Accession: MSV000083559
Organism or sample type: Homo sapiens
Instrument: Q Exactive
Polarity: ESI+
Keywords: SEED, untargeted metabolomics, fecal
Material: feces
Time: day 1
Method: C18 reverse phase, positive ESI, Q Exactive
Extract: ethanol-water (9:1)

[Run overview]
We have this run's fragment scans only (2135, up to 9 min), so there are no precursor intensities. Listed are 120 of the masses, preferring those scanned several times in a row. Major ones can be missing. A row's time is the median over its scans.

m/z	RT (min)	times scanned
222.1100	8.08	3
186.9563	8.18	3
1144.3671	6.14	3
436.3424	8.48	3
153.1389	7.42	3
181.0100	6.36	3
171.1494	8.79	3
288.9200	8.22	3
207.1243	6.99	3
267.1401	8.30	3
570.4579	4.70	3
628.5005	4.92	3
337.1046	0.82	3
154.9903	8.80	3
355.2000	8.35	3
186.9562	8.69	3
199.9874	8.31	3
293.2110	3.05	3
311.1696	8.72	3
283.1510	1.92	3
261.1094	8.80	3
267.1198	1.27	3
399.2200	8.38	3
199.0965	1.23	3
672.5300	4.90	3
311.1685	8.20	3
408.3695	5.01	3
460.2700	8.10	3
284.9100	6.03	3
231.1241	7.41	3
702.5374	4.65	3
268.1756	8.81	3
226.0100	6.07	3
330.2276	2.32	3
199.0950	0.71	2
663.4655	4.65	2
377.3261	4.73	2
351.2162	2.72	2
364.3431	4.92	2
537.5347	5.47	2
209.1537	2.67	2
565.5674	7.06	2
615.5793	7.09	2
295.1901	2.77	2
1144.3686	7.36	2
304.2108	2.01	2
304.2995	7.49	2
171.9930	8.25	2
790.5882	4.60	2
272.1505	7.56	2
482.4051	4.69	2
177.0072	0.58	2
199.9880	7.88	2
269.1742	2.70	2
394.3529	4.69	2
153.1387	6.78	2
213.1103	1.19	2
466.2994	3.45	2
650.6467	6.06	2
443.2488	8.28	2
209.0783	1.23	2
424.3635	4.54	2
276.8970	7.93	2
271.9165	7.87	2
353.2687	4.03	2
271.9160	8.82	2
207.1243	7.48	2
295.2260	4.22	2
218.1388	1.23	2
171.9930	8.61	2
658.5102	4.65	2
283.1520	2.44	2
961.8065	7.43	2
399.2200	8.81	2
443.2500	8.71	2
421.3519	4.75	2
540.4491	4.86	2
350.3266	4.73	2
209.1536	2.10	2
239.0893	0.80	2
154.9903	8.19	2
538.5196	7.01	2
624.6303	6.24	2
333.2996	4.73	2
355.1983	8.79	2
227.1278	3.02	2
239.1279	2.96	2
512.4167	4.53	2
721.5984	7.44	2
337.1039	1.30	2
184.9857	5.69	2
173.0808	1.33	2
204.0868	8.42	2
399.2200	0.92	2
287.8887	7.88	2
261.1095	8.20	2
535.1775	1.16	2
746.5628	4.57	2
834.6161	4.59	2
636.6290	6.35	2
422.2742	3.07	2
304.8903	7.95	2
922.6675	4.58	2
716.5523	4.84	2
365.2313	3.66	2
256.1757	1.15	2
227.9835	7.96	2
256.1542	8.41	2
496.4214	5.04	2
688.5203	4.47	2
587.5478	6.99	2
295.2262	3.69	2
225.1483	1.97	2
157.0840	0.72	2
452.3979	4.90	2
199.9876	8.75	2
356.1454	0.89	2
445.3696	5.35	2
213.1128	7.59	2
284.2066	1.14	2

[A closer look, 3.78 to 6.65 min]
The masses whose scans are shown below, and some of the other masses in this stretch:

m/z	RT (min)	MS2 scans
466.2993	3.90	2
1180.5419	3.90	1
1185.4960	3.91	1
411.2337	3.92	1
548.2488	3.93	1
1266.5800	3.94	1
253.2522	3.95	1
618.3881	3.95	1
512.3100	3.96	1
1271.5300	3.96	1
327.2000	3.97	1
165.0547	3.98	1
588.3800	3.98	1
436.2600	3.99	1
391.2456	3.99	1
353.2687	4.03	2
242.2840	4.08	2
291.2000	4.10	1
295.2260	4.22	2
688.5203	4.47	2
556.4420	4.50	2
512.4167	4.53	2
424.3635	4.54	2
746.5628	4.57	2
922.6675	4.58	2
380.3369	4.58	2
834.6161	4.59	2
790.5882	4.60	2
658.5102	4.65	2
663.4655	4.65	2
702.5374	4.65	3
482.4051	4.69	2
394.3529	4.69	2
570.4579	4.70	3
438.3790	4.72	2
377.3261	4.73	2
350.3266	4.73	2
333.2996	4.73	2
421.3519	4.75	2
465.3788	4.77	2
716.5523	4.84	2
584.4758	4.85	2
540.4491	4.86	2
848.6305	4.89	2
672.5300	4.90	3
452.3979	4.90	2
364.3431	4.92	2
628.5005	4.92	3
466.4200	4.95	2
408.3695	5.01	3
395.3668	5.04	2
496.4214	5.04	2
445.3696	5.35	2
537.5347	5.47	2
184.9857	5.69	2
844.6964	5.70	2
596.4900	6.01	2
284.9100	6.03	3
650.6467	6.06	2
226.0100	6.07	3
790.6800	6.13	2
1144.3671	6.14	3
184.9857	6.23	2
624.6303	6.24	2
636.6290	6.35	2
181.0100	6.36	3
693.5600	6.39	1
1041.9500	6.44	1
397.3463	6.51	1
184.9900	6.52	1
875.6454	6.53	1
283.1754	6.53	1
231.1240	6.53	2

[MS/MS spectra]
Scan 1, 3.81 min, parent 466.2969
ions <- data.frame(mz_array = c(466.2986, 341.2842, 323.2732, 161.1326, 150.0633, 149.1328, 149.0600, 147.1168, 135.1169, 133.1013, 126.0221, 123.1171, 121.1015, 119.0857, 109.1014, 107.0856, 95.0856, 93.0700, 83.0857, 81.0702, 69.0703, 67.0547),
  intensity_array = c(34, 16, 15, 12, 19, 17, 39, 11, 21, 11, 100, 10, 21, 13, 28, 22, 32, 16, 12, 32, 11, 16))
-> Fragments: 149.0600 C9H9O2+, 126.0221 C2H8NO3S+, 81.0702 C6H9+. Precursor ion composition C26H44NO4S+; no structure assigned.

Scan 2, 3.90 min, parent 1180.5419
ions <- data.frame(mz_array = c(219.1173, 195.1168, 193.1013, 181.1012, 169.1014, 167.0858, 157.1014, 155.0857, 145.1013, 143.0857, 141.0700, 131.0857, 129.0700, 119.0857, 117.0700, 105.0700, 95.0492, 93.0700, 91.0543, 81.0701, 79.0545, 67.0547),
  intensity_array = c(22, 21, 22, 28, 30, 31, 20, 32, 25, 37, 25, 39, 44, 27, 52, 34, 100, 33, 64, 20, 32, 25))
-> Low-mass fragments fit 143.0857 C11H11+, 131.0857 C10H11+, 129.0700 C10H9+, 117.0700 C9H9+, 91.0543 C7H7+. Possible markers: 91.0543 (benzyl or tropylium).

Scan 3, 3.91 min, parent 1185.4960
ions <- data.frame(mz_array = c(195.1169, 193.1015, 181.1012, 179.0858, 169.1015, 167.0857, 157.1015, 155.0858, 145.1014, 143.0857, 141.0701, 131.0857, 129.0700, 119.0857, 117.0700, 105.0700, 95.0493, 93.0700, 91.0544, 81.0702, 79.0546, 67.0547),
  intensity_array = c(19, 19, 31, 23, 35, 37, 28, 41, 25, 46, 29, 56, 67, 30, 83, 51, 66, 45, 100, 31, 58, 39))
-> Low-mass fragments fit 131.0857 C10H11+, 129.0700 C10H9+, 117.0700 C9H9+, 91.0544 C7H7+, 79.0546 C6H7+. Possible markers: 91.0544 (benzyl or tropylium).

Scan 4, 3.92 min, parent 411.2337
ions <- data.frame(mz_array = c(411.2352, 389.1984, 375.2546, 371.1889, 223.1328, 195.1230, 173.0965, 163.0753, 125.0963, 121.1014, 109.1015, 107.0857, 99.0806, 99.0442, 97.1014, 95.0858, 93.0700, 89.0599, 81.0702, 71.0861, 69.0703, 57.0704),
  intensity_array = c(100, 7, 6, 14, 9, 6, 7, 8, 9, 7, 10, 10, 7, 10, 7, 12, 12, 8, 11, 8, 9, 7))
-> Ion formula probably C20H36NaO7+. This scan alone may not settle the call.

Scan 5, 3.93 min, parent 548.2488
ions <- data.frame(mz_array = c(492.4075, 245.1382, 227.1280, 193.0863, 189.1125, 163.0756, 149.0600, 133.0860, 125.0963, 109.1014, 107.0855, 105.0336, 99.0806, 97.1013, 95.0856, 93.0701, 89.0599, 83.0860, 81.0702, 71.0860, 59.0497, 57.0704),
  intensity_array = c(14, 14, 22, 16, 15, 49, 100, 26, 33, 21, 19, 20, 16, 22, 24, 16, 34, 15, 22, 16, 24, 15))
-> Peaks explained: 163.0756 C10H11O2+, 149.0600 C9H9O2+, 133.0860 C6H13O3+, 125.0963 C8H13O+, 89.0599 C4H9O2+, 59.0497 C3H7O+. Ion formula probably C28H38NO10+.

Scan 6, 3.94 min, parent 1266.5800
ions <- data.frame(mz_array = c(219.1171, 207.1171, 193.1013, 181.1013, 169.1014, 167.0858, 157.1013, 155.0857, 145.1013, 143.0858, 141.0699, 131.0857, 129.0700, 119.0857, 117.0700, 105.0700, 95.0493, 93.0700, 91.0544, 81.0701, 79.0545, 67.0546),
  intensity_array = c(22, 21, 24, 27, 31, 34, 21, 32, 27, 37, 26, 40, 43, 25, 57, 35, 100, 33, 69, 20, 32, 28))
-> Low-mass fragments fit 143.0858 C11H11+, 131.0857 C10H11+, 129.0700 C10H9+, 117.0700 C9H9+, 91.0544 C7H7+. Possible markers: 91.0544 (benzyl or tropylium).

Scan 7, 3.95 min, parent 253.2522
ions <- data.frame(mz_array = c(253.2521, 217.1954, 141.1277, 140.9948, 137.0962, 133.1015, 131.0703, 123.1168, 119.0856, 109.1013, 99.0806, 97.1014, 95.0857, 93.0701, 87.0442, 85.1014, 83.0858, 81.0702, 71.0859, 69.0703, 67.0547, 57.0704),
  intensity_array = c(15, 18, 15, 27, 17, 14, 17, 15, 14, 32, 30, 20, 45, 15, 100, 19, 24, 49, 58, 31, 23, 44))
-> Fragments: 95.0857 C7H11+, 81.0702 C6H9+, 71.0859 C5H11+. Composition C17H33O+; not identified further.

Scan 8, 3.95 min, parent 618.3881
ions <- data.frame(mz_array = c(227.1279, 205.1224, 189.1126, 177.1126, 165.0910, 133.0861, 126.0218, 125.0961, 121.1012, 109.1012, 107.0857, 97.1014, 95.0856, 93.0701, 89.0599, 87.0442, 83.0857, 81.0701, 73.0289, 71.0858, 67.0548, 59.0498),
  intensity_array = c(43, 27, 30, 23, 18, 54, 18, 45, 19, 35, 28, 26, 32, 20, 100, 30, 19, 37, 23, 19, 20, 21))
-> C31H56NO11+; most likely C31H52O11 as [M+NH4]+. No structure assigned. This scan alone may not settle the call.

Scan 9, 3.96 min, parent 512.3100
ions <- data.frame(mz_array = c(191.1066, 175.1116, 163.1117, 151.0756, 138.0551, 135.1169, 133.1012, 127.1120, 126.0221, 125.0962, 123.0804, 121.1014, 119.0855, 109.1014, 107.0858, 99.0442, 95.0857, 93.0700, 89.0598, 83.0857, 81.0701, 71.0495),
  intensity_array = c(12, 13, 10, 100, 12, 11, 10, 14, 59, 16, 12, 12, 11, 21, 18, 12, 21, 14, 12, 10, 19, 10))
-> Low-mass fragments fit 109.1014 C8H13+, 107.0858 C8H11+, 95.0857 C7H11+, 93.0700 C7H9+, 81.0701 C6H9+.

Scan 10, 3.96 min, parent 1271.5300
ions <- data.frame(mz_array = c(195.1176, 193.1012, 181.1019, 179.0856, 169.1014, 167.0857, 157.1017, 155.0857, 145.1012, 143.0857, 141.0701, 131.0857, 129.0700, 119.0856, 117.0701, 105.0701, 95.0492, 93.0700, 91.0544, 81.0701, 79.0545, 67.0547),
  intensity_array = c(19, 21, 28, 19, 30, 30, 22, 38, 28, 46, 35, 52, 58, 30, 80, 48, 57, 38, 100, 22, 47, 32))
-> Low-mass fragments fit 131.0857 C10H11+, 129.0700 C10H9+, 117.0701 C9H9+, 105.0701 C8H9+, 91.0544 C7H7+. Possible markers: 91.0544 (benzyl or tropylium).

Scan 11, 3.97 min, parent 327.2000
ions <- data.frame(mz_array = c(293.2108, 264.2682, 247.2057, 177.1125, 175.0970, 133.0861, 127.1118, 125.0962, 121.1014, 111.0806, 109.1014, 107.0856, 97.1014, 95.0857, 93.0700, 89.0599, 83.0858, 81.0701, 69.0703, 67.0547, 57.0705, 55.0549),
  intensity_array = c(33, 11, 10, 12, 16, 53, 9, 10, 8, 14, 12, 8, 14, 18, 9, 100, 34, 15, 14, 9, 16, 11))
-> Fragments: 133.0861 C6H13O3+, 89.0599 C4H9O2+, 83.0858 C6H11+. Likely heptaethylene glycol, OCCOCCOCCOCCOCCOCCOCCO (C14H30O8, [M+H]+).
Chance of each structure for C14H30O8 [M+H]+:
- heptaethylene glycol, OCCOCCOCCOCCOCCOCCOCCO (79%)
- something else (21%)

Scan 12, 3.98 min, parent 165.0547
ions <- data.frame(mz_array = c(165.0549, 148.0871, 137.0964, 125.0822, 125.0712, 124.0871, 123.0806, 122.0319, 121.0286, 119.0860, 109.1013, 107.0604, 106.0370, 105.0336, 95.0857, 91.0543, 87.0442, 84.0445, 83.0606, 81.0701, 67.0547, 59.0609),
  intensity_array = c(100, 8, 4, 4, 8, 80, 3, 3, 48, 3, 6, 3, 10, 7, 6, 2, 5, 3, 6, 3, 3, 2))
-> Assigned ions: 121.0286 C7H5O2+, 105.0336 C7H5O+. Ion formula probably C9H9O3+.

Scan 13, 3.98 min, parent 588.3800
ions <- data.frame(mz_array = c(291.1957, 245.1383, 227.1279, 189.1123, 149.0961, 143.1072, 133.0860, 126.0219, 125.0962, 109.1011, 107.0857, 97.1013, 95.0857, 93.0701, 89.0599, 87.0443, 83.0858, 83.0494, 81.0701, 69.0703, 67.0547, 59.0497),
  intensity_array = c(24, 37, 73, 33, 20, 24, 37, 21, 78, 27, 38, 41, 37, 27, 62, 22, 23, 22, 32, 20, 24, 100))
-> Low-mass fragments fit 107.0857 C8H11+, 97.1013 C7H13+, 95.0857 C7H11+, 89.0599 C4H9O2+, 59.0497 C3H7O+. Possible markers: 89.0599 (polyethylene glycol unit).

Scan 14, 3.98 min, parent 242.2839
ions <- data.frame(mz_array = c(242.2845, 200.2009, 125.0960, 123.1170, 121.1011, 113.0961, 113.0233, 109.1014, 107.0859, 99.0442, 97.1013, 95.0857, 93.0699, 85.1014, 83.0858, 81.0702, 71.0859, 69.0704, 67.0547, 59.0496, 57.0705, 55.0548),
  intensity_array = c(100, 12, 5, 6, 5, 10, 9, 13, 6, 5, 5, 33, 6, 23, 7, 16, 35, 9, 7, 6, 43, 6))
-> Composition C16H36N+; not identified further. This scan alone may not settle the call.

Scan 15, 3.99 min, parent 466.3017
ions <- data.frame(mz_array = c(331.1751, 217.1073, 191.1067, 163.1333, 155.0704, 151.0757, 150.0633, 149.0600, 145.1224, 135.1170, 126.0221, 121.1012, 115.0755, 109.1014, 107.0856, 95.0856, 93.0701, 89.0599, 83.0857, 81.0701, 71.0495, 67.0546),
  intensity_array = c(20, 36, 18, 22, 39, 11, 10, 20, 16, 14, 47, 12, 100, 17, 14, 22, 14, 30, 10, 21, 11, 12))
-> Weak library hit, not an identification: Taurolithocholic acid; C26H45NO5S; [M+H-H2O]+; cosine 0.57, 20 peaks. Low-mass fragments fit 163.1333 C8H19O3+, 109.1014 C8H13+, 95.0856 C7H11+, 89.0599 C4H9O2+, 81.0701 C6H9+. Possible markers: 89.0599 (polyethylene glycol unit).

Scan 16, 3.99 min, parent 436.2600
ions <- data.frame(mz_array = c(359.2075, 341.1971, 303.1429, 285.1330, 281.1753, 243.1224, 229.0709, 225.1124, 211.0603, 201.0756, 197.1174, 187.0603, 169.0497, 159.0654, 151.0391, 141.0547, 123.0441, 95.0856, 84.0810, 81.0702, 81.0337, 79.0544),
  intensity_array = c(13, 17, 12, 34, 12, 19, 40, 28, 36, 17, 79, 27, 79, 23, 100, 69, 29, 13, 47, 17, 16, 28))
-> Fragment formulas: 197.1174 C11H17O3+, 151.0391 C8H7O3+. Ion formula probably C26H34N3O3+.
Chance of each structure for C26H33N3O3 [M+H]+:
- sunobinop, O=C(O)c1nc2ccccc2n(C2CC3CCCC(C2)N3C2CC3CCCC(C3)C2)c1=O (46%)
- something else (54%)

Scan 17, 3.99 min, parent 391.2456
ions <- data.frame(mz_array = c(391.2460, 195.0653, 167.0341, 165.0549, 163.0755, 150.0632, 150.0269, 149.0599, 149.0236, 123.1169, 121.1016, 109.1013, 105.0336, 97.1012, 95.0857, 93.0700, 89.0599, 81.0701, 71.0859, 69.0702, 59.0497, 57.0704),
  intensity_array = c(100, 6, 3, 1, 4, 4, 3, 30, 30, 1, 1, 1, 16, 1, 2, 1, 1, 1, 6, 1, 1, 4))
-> C21H36NaO5+; most likely C21H36O5 as [M+Na]+. No structure assigned. This scan alone may not settle the call.

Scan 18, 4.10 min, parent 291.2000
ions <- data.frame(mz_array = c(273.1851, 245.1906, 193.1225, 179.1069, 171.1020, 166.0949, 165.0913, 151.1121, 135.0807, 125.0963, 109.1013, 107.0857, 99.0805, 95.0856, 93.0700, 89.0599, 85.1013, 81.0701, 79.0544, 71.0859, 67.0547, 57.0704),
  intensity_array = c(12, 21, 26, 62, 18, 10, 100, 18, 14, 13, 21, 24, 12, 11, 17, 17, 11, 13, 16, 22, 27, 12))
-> Low-mass fragments fit 89.0599 C4H9O2+, 81.0701 C6H9+, 79.0544 C6H7+, 71.0859 C5H11+, 67.0547 C5H7+. Possible markers: 89.0599 (polyethylene glycol unit).

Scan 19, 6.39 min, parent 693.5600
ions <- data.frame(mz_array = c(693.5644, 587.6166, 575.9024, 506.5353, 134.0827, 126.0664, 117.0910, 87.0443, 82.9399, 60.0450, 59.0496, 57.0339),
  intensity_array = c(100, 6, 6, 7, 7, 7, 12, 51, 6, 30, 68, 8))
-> Ion formula probably C40H78NaO7+. Another ion of the same compound would help confirm this.

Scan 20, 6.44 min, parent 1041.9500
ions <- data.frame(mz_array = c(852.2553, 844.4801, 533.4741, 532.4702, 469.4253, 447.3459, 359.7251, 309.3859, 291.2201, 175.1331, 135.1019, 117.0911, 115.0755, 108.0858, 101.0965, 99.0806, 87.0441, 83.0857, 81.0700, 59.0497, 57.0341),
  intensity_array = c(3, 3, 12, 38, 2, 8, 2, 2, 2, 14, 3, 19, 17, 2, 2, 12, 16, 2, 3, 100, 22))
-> Probably Cer 32:1;O2, C32H63NO3, as [2M+Na]+. Another ion of the same compound would help confirm this.

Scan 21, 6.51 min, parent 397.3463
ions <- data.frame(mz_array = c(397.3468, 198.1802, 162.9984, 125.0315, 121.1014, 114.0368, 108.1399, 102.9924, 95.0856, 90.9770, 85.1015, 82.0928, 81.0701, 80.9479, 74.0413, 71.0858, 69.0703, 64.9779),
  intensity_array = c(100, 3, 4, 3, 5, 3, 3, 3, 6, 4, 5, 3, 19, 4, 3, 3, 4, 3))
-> Ion formula probably C28H45O+.

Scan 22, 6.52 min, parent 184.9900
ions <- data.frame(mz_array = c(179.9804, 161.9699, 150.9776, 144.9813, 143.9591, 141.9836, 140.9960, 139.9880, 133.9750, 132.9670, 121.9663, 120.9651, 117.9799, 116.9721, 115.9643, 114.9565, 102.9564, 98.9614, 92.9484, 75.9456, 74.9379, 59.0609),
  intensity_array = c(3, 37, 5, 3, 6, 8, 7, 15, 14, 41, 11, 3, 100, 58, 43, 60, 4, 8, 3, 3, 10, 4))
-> Reads as inorganic or metal-containing ion.

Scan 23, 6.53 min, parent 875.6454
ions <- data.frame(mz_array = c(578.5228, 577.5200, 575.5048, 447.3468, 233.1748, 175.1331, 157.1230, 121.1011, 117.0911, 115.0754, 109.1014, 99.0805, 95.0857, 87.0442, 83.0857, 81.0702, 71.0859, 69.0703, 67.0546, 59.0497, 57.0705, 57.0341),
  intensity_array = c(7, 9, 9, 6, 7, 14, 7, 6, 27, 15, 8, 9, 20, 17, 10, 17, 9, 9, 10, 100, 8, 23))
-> Low-mass fragments fit 95.0857 C7H11+, 87.0442 C4H7O2+, 81.0702 C6H9+, 59.0497 C3H7O+, 57.0341 C3H5O+.

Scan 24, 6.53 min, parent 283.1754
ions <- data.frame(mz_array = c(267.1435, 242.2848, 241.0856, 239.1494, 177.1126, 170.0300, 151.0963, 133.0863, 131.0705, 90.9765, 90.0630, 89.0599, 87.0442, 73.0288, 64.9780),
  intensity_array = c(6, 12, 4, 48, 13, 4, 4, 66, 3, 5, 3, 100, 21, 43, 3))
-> Peaks explained: 239.1494 C10H23O6+, 177.1126 C8H17O4+, 133.0863 C6H13O3+, 89.0599 C4H9O2+, 87.0442 C4H7O2+, 73.0288 C3H5O2+. [M+H]+ of C12H26O7; probably Hexaethylene glycol, OCCOCCOCCOCCOCCOCCO or a near isomer. Likely class: Organooxygen compounds.
Chance of each structure for C12H26O7 [M+H]+:
- Hexaethylene glycol, OCCOCCOCCOCCOCCOCCO (44%)
- something else (56%)

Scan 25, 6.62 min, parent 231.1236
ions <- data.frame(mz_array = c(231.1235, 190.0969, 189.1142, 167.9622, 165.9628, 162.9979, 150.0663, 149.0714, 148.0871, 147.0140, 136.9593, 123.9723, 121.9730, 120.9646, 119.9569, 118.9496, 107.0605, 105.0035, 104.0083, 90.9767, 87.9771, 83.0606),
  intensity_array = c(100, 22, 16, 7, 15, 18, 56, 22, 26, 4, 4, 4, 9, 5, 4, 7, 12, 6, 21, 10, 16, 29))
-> Ion formula probably C12H15N4O+. This spectrum alone may not be enough to confirm it.

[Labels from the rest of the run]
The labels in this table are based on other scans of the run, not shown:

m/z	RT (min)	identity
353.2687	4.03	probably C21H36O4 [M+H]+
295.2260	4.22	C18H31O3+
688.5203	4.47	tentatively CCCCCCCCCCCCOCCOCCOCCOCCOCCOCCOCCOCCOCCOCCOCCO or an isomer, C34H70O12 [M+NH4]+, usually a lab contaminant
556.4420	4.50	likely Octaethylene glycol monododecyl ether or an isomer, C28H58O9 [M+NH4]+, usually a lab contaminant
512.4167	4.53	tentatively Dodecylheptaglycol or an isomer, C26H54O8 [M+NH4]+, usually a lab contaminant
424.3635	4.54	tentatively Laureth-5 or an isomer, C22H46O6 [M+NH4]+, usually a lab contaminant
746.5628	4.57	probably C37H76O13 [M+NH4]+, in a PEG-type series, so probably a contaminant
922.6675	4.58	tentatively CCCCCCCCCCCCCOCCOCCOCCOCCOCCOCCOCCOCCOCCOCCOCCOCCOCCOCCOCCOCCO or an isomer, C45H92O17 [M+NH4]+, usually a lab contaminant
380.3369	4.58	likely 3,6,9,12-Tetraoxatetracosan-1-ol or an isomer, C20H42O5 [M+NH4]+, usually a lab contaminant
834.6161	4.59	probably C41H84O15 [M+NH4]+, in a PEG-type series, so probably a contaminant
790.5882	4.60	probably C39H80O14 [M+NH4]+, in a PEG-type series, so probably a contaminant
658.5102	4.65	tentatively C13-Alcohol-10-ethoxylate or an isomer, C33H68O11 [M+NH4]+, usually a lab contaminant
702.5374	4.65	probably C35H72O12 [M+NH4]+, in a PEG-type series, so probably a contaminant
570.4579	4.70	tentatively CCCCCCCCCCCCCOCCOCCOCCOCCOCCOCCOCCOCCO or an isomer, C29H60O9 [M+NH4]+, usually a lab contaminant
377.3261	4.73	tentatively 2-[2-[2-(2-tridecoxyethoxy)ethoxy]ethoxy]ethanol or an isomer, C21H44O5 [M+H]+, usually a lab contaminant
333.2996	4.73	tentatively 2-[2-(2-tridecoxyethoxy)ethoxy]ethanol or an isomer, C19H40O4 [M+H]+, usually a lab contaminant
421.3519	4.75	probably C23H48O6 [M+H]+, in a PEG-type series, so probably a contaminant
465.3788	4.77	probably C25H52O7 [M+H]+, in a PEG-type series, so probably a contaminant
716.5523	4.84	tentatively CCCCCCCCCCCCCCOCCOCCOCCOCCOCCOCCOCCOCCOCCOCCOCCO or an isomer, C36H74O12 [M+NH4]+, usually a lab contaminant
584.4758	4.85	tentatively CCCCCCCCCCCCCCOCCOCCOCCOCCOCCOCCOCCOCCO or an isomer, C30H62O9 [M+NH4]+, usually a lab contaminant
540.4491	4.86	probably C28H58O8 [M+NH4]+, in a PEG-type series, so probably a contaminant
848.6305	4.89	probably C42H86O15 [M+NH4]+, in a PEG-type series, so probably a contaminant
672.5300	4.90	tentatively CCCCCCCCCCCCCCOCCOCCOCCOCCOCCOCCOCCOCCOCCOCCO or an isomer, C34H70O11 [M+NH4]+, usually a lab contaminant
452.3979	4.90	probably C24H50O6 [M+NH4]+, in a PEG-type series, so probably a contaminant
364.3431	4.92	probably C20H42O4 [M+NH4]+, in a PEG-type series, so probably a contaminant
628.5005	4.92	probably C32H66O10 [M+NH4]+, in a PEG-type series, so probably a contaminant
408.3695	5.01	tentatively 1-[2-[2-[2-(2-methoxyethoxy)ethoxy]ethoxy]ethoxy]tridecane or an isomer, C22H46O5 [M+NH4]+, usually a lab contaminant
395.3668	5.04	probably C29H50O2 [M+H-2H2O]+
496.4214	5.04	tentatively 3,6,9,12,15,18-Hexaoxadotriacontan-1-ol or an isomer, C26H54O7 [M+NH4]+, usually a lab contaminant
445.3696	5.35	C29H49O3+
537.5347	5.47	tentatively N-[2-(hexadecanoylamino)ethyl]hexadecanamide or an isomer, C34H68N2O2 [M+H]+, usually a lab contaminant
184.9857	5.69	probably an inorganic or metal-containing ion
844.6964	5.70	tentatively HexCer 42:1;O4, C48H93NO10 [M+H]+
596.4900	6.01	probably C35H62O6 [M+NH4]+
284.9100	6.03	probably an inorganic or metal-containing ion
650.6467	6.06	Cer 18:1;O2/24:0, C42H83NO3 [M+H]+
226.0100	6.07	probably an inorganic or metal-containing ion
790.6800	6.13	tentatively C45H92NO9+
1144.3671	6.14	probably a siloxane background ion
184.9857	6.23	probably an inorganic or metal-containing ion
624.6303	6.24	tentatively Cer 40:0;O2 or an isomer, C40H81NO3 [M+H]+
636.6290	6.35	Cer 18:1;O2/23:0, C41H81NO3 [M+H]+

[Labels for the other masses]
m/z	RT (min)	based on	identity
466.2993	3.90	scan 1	C26H44NO4S+
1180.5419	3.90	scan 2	unknown
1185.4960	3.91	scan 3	unknown
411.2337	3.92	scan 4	tentatively C20H36NaO7+
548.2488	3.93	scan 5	tentatively C28H38NO10+
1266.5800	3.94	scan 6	unknown
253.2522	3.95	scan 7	C17H33O+
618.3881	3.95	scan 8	probably C31H52O11 [M+NH4]+
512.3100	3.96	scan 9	unknown
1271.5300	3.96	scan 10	unknown
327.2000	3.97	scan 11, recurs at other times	likely heptaethylene glycol, C14H30O8 [M+H]+, usually a lab contaminant (perhaps background, or a peak's tail)
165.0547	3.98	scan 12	tentatively C9H9O3+
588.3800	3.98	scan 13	unknown
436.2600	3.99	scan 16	tentatively C26H34N3O3+
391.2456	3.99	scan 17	probably C21H36O5 [M+Na]+
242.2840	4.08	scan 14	probably C16H36N+
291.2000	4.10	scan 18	unknown
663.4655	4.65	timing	probably [M+Na]+ of the molecule that gives 658.5102 (tentatively C13-Alcohol-10-ethoxylate or an isomer), usually a lab contaminant
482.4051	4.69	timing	probably [M+NH4]+ of the molecule that gives 465.3788 (C25H52O7), in a PEG-type series, so probably a contaminant
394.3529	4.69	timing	probably [M+NH4]+ of the molecule that gives 377.3261 (C21H44O5), usually a lab contaminant
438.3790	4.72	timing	probably [M+NH4]+ of the molecule that gives 421.3519 (C23H48O6), in a PEG-type series, so probably a contaminant
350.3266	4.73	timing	probably [M+NH4]+ of the molecule that gives 333.2996 (tentatively 2-[2-(2-tridecoxyethoxy)ethoxy]ethanol or an isomer), usually a lab contaminant
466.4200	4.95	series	probably an ethoxylated polymer, one of a series with steps of C2H4O
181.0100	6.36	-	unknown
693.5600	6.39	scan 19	tentatively C40H78NaO7+
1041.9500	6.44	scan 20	likely Cer 32:1;O2, C32H63NO3 [2M+Na]+
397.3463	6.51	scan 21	tentatively C28H45O+
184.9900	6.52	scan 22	probably an inorganic or metal-containing ion
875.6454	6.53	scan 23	unknown
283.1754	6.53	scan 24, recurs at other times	likely Hexaethylene glycol or an isomer, C12H26O7 [M+H]+, usually a lab contaminant (perhaps background, or a peak's tail)
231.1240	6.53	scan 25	tentatively C12H15N4O+

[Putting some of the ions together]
- At 4.65 min, 2 masses probably come from one molecule, tentatively C13-Alcohol-10-ethoxylate or an isomer (C33H68O11), usually a lab contaminant: 658.5102 [M+NH4]+ and 663.4655 [M+Na]+.
- At 4.73 min, 2 masses probably come from one molecule, tentatively 2-[2-[2-(2-tridecoxyethoxy)ethoxy]ethoxy]ethanol or an isomer (C21H44O5), usually a lab contaminant: 377.3261 [M+H]+ and 394.3529 [M+NH4]+.
- At 4.73 min, 2 masses probably come from one molecule, tentatively 2-[2-(2-tridecoxyethoxy)ethoxy]ethanol or an isomer (C19H40O4), usually a lab contaminant: 333.2996 [M+H]+ and 350.3266 [M+NH4]+.
- At 4.75 min, 2 masses probably come from one molecule, C23H48O6, in a PEG-type series, so probably a contaminant: 421.3519 [M+H]+ and 438.3790 [M+NH4]+.
- At 4.77 min, 2 masses probably come from one molecule, C25H52O7, in a PEG-type series, so probably a contaminant: 465.3788 [M+H]+ and 482.4051 [M+NH4]+.